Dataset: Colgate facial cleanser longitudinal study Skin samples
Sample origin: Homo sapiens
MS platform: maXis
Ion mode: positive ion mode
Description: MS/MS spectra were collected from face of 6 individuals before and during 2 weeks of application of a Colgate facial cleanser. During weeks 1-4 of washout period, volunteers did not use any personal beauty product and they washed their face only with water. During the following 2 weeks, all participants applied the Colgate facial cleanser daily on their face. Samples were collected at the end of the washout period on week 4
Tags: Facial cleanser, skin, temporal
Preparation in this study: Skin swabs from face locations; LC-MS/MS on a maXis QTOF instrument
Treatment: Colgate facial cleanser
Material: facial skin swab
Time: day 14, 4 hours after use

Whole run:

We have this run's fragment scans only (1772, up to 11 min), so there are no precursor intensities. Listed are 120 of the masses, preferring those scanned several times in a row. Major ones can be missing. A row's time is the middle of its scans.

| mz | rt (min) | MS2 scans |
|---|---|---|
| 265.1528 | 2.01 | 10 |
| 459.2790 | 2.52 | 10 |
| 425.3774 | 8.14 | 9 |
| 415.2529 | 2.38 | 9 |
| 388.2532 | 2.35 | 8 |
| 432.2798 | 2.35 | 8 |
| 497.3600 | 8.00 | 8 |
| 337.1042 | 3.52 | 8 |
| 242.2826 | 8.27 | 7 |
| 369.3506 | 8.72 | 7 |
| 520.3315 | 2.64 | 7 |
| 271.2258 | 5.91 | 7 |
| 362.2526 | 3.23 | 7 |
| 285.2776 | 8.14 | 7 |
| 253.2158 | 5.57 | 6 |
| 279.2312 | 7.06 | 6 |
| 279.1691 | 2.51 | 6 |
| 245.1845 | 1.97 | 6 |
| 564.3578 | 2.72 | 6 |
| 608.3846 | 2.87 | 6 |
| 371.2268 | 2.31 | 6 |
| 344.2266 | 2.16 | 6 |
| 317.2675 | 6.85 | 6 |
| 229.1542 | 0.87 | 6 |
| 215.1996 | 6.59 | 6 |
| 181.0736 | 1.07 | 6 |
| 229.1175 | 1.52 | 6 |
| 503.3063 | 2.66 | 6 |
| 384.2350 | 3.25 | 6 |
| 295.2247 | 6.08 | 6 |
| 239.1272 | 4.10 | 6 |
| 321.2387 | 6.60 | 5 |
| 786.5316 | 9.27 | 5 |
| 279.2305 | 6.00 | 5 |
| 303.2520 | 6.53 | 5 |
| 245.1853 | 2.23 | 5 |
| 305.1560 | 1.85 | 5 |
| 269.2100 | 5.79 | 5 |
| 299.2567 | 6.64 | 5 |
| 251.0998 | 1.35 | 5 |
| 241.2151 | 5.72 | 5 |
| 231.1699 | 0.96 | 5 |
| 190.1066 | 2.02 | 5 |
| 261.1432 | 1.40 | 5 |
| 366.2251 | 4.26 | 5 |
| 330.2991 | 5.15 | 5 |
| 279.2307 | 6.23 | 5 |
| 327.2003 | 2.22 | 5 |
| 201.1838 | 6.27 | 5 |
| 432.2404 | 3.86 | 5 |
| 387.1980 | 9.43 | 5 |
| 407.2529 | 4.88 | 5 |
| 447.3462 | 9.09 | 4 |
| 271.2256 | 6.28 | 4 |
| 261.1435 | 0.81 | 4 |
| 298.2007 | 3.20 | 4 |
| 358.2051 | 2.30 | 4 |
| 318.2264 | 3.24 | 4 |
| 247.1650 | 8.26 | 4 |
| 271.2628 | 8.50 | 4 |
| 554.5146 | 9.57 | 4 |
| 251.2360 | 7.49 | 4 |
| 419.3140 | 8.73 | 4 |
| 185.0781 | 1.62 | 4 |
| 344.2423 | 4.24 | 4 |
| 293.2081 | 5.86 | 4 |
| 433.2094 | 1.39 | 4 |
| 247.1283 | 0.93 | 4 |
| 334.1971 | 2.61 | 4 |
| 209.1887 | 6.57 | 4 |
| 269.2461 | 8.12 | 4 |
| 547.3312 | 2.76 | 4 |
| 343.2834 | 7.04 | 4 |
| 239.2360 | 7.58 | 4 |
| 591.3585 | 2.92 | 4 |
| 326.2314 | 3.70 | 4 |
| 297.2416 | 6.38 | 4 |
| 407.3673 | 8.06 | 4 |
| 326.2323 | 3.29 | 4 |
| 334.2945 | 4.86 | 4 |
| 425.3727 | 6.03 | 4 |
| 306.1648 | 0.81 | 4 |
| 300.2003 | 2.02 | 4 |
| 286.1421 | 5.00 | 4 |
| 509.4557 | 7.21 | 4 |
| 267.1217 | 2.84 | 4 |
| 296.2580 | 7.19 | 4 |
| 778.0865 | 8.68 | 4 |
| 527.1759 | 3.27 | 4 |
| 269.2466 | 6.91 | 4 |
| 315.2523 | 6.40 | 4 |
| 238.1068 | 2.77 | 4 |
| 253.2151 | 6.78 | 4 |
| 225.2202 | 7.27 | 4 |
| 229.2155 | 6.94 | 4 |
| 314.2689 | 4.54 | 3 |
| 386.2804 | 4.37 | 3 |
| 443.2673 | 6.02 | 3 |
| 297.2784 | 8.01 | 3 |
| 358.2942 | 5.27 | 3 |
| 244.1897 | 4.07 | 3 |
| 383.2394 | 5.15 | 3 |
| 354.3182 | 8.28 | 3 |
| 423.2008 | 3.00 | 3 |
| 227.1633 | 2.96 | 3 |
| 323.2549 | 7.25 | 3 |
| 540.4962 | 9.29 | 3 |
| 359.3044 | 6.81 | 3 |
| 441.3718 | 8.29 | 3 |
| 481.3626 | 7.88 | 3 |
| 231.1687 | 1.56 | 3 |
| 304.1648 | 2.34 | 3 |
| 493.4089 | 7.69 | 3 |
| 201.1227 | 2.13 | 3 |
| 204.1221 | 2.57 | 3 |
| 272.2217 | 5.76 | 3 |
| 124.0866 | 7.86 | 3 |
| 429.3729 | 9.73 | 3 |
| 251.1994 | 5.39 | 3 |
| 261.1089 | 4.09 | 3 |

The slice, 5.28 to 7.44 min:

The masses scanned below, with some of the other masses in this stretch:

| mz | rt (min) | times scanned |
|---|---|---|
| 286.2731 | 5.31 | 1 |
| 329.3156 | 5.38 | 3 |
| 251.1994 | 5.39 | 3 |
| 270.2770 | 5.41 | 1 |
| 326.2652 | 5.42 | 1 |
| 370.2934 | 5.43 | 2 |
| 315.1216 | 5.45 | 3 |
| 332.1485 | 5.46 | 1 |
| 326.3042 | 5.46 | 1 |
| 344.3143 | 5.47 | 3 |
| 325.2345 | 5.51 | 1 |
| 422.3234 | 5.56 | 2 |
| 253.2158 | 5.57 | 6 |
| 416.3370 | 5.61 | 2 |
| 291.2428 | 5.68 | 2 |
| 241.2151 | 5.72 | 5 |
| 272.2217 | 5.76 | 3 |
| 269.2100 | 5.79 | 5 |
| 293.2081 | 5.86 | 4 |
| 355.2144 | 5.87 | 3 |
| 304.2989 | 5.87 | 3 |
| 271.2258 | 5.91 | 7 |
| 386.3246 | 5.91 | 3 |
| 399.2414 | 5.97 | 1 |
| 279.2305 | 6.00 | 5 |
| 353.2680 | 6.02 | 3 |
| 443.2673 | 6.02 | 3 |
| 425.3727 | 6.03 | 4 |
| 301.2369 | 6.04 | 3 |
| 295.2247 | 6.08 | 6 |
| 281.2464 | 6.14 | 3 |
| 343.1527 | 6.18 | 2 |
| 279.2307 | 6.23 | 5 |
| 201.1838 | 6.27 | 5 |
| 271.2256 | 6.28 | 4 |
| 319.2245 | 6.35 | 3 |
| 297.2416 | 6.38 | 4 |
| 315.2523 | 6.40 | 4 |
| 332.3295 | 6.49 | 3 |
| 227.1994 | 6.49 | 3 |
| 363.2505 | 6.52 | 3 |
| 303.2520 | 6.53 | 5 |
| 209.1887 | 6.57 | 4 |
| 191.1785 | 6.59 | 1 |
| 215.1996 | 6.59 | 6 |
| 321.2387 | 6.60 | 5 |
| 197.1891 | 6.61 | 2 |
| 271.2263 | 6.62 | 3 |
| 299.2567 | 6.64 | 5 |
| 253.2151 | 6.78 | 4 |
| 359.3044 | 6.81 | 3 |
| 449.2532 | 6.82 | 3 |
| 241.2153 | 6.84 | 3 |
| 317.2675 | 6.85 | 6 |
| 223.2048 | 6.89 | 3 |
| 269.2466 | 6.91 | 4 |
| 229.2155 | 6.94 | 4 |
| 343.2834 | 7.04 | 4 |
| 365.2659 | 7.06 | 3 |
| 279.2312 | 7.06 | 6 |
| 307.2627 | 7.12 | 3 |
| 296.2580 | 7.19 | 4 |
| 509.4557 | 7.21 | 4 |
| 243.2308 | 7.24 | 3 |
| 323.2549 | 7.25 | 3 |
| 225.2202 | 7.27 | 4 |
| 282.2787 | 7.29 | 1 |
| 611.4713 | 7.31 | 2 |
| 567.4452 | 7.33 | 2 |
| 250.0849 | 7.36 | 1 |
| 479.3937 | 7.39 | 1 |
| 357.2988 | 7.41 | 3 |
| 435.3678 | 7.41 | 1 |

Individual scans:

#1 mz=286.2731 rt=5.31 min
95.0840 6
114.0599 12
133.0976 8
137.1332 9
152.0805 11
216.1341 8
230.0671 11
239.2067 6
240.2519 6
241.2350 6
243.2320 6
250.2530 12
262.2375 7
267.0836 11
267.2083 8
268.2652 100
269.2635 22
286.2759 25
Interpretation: Ion C17H36NO2+, likely [M+H]+ of C17H35NO2; structure open. Confidence 0.92.
Peaks: 137.1332 = C10H17+; 243.2320 = C15H31O2+; 250.2530 = C17H32N+; 268.2652 = C17H34NO+; 286.2759 = C17H36NO2+ precursor

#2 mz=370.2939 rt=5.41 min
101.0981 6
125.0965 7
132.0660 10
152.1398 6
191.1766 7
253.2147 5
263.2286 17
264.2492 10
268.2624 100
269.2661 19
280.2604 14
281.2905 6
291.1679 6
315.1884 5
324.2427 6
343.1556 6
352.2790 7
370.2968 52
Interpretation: Composition C21H40NO4+; not identified further. Confidence 0.96.
Peaks: 125.0965 = C8H13O+; 132.0660 = C5H10NO3+; 253.2147 = C16H29O2+; 268.2624 = C17H34NO+; 370.2968 = C21H40NO4+ precursor

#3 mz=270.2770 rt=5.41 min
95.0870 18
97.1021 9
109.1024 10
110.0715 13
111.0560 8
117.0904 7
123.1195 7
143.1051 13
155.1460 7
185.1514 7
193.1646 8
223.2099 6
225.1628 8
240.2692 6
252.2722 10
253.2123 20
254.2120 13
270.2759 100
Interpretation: Not annotated.

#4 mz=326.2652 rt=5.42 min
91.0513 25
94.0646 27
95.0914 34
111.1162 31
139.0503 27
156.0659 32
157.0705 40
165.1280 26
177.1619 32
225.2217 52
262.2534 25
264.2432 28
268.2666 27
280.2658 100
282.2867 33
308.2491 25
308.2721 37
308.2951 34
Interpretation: Small ions: 111.1162 C8H15+, 94.0646 C6H8N+.

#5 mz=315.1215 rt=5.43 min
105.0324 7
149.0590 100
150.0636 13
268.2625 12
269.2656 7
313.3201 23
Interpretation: Likely Diethylene glycol dibenzoate, O=C(OCCOCCOC(=O)c1ccccc1)c1ccccc1 (C18H18O5, [M+H]+). A better scan would help confirm this. Confidence 0.87.
Ranked candidates for C18H18O5 [M+H]+: 87% Diethylene glycol dibenzoate, O=C(OCCOCCOC(=O)c1ccccc1)c1ccccc1; 13% none of these
Peaks: 105.0324 = C7H5O+ benzoyl; 149.0590 = C9H9O2+

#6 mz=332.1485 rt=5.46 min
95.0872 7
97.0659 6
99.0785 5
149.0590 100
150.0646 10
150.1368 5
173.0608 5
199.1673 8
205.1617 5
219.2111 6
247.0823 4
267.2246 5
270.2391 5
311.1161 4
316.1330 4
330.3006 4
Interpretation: Comes out with scan 5, and together they fit one molecule, C18H18O5, as [M+H]+ there and [M+NH4]+ here. So this ion is probably C18H22NO5+.
Peaks: 97.0659 = C6H9O+; 149.0590 = C9H9O2+; 173.0608 = C11H9O2+

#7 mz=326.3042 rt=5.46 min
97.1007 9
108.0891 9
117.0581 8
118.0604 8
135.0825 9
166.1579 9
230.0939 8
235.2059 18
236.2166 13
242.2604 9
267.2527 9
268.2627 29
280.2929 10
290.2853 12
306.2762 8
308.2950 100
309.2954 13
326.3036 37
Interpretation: Composition C20H40NO2+; not identified further. Confidence 0.99.
Peaks: 97.1007 = C7H13+; 166.1579 = C11H20N+; 268.2627 = C17H34NO+; 290.2853 = C20H36N+; 308.2950 = C20H38NO+; 326.3036 = C20H40NO2+ precursor

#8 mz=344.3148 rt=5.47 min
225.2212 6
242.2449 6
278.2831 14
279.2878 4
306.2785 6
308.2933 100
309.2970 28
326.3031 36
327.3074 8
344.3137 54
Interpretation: Ion C20H42NO3+, likely [M+H]+ of C20H41NO3; structure open. Confidence 0.97.
Peaks: 225.2212 = C15H29O+; 278.2831 = C19H36N+; 308.2933 = C20H38NO+; 326.3031 = C20H40NO2+; 344.3137 = C20H42NO3+ precursor

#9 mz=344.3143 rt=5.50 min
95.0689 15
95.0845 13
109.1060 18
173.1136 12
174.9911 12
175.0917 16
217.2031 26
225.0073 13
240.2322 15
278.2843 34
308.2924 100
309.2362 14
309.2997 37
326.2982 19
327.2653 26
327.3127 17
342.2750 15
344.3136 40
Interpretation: Composition C20H42NO3+; not identified further. Confidence 0.99.
Peaks: 95.0845 = C7H11+; 240.2322 = C15H30NO+; 278.2843 = C19H36N+; 308.2924 = C20H38NO+; 344.3136 = C20H42NO3+ precursor

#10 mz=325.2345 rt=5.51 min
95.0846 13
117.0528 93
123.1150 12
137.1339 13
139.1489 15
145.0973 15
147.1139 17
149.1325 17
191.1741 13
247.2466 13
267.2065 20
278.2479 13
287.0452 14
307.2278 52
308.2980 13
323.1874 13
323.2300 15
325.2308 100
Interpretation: Small ions: 139.1489 C10H19+.

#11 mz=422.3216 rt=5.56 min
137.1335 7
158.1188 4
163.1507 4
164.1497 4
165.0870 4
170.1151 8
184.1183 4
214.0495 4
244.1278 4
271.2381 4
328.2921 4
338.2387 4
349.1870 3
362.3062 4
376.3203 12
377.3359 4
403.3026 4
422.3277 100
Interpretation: Small ions: 137.1335 C10H17+.

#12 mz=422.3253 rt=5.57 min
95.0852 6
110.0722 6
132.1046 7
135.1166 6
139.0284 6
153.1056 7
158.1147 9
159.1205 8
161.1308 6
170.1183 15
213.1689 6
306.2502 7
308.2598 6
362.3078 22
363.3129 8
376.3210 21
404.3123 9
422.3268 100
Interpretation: Composition C25H44NO4+; not identified further. Confidence 0.98.
Peaks: 95.0852 = C7H11+; 135.1166 = C10H15+; 170.1183 = C9H16NO2+; 308.2598 = C19H34NO2+; 362.3078 = C23H40NO2+; 376.3210 = C24H42NO2+; 404.3123 = C25H42NO3+; 422.3268 = C25H44NO4+ precursor

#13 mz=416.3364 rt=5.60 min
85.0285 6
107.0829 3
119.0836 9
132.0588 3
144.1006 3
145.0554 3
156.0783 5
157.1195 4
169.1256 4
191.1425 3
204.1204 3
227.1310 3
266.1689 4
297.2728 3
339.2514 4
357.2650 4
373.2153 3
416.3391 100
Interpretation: Fragments are those of a acylcarnitine. Mass fits CAR 16:0;O, C23H45NO5, as [M+H]+.
Peaks: 85.0285 = C4H5O2+; 144.1006 = C7H14NO2+; 191.1425 = C13H19O+; 339.2514 = C20H35O4+; 357.2650 = C20H37O5+; 416.3391 = C23H46NO5+ precursor

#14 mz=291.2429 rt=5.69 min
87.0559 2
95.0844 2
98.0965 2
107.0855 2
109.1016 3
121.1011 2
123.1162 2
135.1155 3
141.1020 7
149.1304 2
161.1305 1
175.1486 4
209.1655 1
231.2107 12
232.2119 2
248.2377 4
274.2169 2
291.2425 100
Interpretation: Ion C18H31N2O+, likely [M+H]+ of C18H30N2O; structure open. Confidence 0.81.
Peaks: 87.0559 = C3H7N2O+; 95.0844 = C7H11+; 98.0965 = C6H12N+; 107.0855 = C8H11+; 109.1016 = C8H13+; 121.1011 = C9H13+; 123.1162 = C9H15+; 135.1155 = C10H15+; 141.1020 = C7H13N2O+; 175.1486 = C13H19+; 209.1655 = C12H21N2O+; 231.2107 = C17H27+; 248.2377 = C17H30N+; 274.2169 = C18H28NO+; 291.2425 = C18H31N2O+ precursor

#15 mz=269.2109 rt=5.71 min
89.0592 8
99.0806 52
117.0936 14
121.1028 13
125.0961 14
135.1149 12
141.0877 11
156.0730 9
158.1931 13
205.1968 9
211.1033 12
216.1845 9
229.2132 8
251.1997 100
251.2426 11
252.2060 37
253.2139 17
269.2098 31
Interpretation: Composition C16H29O3+; not identified further. Confidence 0.90.
Ranked candidates for C16H28O3 [M+H]+: 18% NP45, CC1(C)CCCC2(C)C1CCC(C)(O)C2CC(=O)O; 10% CC(C)=CC(C)C(O)C1OC2(CCCCC2)OC1C; 72% none of these
Peaks: 99.0806 = C6H11O+; 125.0961 = C8H13O+; 251.1997 = C16H27O2+; 269.2098 = C16H29O3+ precursor

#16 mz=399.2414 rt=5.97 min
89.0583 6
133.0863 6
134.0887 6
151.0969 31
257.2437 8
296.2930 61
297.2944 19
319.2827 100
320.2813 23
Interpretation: Ion C18H39O7S+, likely [M+H]+ of C18H38O7S; structure open. Confidence 0.94. Class: Organic sulfuric acids and derivatives.
Ranked candidates for C18H38O7S [M+H]+: 50% 2-[2-(2-dodecoxyethoxy)ethoxy]ethyl hydrogen sulfate, CCCCCCCCCCCCOCCOCCOCCOS(=O)(=O)O; 50% none of these
Peaks: 89.0583 = C4H9O2+; 133.0863 = C6H13O3+; 151.0969 = C6H15O4+; 319.2827 = C18H39O4+

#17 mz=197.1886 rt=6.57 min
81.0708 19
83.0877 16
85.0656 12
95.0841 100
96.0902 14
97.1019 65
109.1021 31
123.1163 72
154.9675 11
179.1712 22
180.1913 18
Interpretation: Composition C13H25O+; not identified further. Confidence 1.00.
Peaks: 81.0708 = C6H9+; 85.0656 = C5H9O+; 95.0841 = C7H11+; 97.1019 = C7H13+; 109.1021 = C8H13+; 123.1163 = C9H15+

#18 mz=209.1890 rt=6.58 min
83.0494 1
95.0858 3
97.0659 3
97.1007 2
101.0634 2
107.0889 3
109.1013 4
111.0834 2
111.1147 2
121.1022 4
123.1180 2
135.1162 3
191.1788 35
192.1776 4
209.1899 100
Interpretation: Composition C14H25O+; not identified further. Confidence 1.00.
Peaks: 83.0494 = C5H7O+; 95.0858 = C7H11+; 97.0659 = C6H9O+; 97.1007 = C7H13+; 109.1013 = C8H13+; 121.1022 = C9H13+; 135.1162 = C10H15+; 191.1788 = C14H23+; 209.1899 = C14H25O+ precursor

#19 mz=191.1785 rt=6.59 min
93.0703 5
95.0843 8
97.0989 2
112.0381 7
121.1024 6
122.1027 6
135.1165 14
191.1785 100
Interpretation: Composition C14H23+; not identified further. Confidence 0.96.
Peaks: 93.0703 = C7H9+; 95.0843 = C7H11+; 135.1165 = C10H15+; 191.1785 = C14H23+ precursor

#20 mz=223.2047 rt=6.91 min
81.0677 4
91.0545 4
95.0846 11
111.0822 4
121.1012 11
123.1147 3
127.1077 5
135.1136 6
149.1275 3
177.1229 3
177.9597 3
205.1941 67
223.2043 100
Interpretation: Composition C15H27O+; not identified further. Confidence 1.00.
Peaks: 91.0545 = C7H7+; 95.0846 = C7H11+; 121.1012 = C9H13+; 205.1941 = C15H25+; 223.2043 = C15H27O+ precursor

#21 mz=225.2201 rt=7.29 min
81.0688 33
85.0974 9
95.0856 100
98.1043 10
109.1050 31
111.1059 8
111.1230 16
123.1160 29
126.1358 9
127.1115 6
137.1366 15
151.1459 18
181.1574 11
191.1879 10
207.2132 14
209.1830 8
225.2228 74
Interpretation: Composition C15H29O+; not identified further. A better scan would help confirm this. Confidence 0.98.
Peaks: 81.0688 = C6H9+; 95.0856 = C7H11+; 123.1160 = C9H15+; 127.1115 = C8H15O+; 181.1574 = C12H21O+; 225.2228 = C15H29O+ precursor

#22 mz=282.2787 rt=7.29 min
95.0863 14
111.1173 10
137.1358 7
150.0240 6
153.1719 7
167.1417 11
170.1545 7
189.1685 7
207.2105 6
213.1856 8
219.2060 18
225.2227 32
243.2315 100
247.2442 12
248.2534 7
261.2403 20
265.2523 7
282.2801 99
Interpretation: Ion formula probably C18H36NO+.

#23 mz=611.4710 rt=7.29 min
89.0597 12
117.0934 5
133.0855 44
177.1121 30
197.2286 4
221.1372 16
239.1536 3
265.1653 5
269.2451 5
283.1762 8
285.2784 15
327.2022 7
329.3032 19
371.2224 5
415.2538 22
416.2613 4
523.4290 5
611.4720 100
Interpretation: [M+H]+ of C32H66O10; a weak lead is CCCCCCCCCCCCCCOCCOCCOCCOCCOCCOCCOCCOCCOCCO or something close to it. Confidence 0.70. Class: Organooxygen compounds.
Peaks: 89.0597 = C4H9O2+; 133.0855 = C6H13O3+; 177.1121 = C8H17O4+; 221.1372 = C10H21O5+; 265.1653 = C12H25O6+; 269.2451 = C17H33O2+; 283.1762 = C12H27O7+; 285.2784 = C18H37O2+; 327.2022 = C14H31O8+; 329.3032 = C20H41O3+; 415.2538 = C18H39O10+; 611.4720 = C32H67O10+ precursor

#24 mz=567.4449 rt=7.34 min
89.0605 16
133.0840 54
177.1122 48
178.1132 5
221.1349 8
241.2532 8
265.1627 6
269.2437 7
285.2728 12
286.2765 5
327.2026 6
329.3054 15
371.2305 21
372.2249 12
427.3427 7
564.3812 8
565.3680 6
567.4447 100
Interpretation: Composition C30H63O9+; not identified further. A better scan would help confirm this.

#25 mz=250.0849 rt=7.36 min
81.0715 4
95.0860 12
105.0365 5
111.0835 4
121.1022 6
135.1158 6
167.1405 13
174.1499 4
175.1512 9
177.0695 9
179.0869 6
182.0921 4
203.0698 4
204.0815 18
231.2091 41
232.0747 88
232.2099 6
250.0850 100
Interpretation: Ion formula probably C16H12NO2+. A better scan would help confirm this. Confidence 0.85.
Peaks: 177.0695 = C14H9+; 204.0815 = C15H10N+; 232.0747 = C16H10NO+; 250.0850 = C16H12NO2+ precursor

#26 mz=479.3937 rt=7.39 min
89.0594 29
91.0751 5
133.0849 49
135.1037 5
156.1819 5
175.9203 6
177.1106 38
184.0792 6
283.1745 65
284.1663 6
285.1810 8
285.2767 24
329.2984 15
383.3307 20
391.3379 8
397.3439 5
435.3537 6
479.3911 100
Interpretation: Ion C26H55O7+, likely [M+H]+ of C26H54O7; structure open. Confidence 0.83.
Ranked candidates for C26H54O7 [M+H]+: 38% 3,6,9,12,15,18-Hexaoxadotriacontan-1-ol, CCCCCCCCCCCCCCOCCOCCOCCOCCOCCOCCO; 6% CCCCCCCCOCCOCCOCCOCCOCCOCCOCCCCCC; 6% CCCCCCCCCCOCCOCCOCCOCCOCCOCCCCCCO; 4% CCCCCCCOCCOCCOCCOCCOCCOCCOCCCCCCC; 46% none of these
Peaks: 91.0751 = C4H11O2+; 283.1745 = C12H27O7+; 285.2767 = C18H37O2+; 391.3379 = C22H47O5+; 479.3911 = C26H55O7+ precursor

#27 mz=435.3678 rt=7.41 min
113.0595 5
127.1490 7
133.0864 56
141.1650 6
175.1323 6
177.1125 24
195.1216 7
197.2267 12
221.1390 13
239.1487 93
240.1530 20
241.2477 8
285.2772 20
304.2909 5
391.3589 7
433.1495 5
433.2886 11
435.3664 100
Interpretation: Ion C24H51O6+, likely [M+H]+ of C24H50O6; structure open. Confidence 0.75. Class: Organooxygen compounds.
Ranked candidates for C24H50O6 [M+H]+: 38% CCCCCCCCCCCCCCOCCOCCOCCOCCOCCO; 62% none of these
Peaks: 113.0595 = C6H9O2+; 127.1490 = C9H19+; 175.1323 = C9H19O3+; 195.1216 = C8H19O5+; 197.2267 = C14H29+; 239.1487 = C10H23O6+; 285.2772 = C18H37O2+; 435.3664 = C24H51O6+ precursor

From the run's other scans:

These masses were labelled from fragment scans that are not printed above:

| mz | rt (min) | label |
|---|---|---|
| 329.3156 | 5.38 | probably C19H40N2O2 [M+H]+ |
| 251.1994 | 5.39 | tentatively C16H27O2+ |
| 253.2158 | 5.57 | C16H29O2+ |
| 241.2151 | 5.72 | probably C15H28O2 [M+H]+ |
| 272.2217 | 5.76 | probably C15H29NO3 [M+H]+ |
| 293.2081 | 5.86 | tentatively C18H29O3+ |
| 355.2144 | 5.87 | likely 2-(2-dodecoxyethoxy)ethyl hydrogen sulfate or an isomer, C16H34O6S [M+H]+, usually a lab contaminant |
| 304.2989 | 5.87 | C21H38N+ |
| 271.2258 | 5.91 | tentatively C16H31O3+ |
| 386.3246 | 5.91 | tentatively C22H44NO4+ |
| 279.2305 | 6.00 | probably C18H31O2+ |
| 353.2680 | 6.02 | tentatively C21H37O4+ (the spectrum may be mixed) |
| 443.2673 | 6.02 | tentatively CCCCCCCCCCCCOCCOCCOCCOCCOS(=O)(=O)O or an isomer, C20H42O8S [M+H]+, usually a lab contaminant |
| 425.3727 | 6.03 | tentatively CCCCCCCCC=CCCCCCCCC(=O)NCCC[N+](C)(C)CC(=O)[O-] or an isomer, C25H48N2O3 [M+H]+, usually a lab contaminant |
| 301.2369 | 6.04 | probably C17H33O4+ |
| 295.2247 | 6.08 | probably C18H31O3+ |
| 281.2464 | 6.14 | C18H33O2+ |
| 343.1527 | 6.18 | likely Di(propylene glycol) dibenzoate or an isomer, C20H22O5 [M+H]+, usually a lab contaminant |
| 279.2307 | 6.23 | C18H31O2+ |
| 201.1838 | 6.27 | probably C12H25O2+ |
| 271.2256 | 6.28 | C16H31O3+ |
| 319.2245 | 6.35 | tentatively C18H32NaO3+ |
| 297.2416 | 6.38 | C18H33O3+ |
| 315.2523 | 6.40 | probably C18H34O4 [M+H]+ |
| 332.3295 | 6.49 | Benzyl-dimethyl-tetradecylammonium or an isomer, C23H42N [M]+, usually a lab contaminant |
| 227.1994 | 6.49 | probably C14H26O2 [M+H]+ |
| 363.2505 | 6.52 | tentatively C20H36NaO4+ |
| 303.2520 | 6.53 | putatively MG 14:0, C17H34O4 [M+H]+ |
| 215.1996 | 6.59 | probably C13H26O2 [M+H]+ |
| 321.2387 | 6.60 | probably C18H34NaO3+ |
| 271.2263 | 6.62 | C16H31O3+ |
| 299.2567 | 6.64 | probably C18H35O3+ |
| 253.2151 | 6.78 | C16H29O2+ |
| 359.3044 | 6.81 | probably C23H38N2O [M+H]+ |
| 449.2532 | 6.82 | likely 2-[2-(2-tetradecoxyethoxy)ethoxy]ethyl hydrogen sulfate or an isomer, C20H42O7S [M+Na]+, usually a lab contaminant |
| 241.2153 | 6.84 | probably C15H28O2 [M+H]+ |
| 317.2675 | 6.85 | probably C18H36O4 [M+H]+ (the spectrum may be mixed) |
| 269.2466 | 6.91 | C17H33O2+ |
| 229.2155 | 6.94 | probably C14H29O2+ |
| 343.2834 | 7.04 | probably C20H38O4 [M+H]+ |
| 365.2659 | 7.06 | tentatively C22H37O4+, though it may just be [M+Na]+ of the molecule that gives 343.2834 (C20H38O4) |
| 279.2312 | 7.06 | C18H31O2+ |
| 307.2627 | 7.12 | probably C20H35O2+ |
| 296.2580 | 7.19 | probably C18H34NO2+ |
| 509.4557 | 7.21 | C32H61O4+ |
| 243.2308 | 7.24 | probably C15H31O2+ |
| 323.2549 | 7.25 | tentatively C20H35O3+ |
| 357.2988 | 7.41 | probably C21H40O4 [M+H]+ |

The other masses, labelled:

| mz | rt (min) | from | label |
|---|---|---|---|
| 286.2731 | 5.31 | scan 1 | probably C17H35NO2 [M+H]+ |
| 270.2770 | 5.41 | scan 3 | unassigned |
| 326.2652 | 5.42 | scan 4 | unassigned |
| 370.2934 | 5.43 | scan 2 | C21H40NO4+ |
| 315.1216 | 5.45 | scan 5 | likely Diethylene glycol dibenzoate, C18H18O5 [M+H]+, usually a lab contaminant |
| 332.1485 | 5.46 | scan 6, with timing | probably [M+NH4]+ of the molecule that gives 315.1216 (likely Diethylene glycol dibenzoate), usually a lab contaminant |
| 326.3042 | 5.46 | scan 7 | C20H40NO2+ |
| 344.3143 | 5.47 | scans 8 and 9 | probably C20H41NO3 [M+H]+ |
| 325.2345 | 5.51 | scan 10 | unassigned |
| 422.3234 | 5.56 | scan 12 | C25H44NO4+ |
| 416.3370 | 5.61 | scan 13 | CAR 16:0;O, C23H45NO5 [M+H]+ |
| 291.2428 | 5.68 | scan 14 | probably C18H30N2O [M+H]+ |
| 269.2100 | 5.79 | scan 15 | C16H29O3+ |
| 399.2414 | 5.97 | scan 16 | probably C18H38O7S [M+H]+, in a PEG-type series, so probably a contaminant |
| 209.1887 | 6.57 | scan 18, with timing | probably [M+H-H2O]+ of the molecule that gives 227.1994 (C14H26O2) |
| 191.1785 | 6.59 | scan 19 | C14H23+ |
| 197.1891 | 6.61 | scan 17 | C13H25O+ |
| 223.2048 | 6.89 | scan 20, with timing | probably [M+H-H2O]+ of the molecule that gives 241.2153 (C15H28O2) |
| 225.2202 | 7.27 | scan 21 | probably C15H29O+ |
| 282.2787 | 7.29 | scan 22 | tentatively C18H36NO+ |
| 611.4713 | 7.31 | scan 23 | tentatively CCCCCCCCCCCCCCOCCOCCOCCOCCOCCOCCOCCOCCOCCO or an isomer, C32H66O10 [M+H]+, usually a lab contaminant |
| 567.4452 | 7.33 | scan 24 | probably C30H63O9+, in a PEG-type series, so probably a contaminant |
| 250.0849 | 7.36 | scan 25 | tentatively C16H12NO2+ |
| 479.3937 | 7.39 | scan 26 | probably C26H54O7 [M+H]+, in a PEG-type series, so probably a contaminant |
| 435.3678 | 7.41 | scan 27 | probably C24H50O6 [M+H]+, in a PEG-type series, so probably a contaminant |

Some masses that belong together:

- At 5.45 min, 2 masses probably come from one molecule, likely Diethylene glycol dibenzoate (C18H18O5), usually a lab contaminant: 315.1216 [M+H]+ and 332.1485 [M+NH4]+.
- At 6.49 min, 2 masses probably come from one molecule, C14H26O2: 227.1994 [M+H]+ and 209.1887 [M+H-H2O]+.
- At 6.84 min, 2 masses probably come from one molecule, C15H28O2: 241.2153 [M+H]+ and 223.2048 [M+H-H2O]+.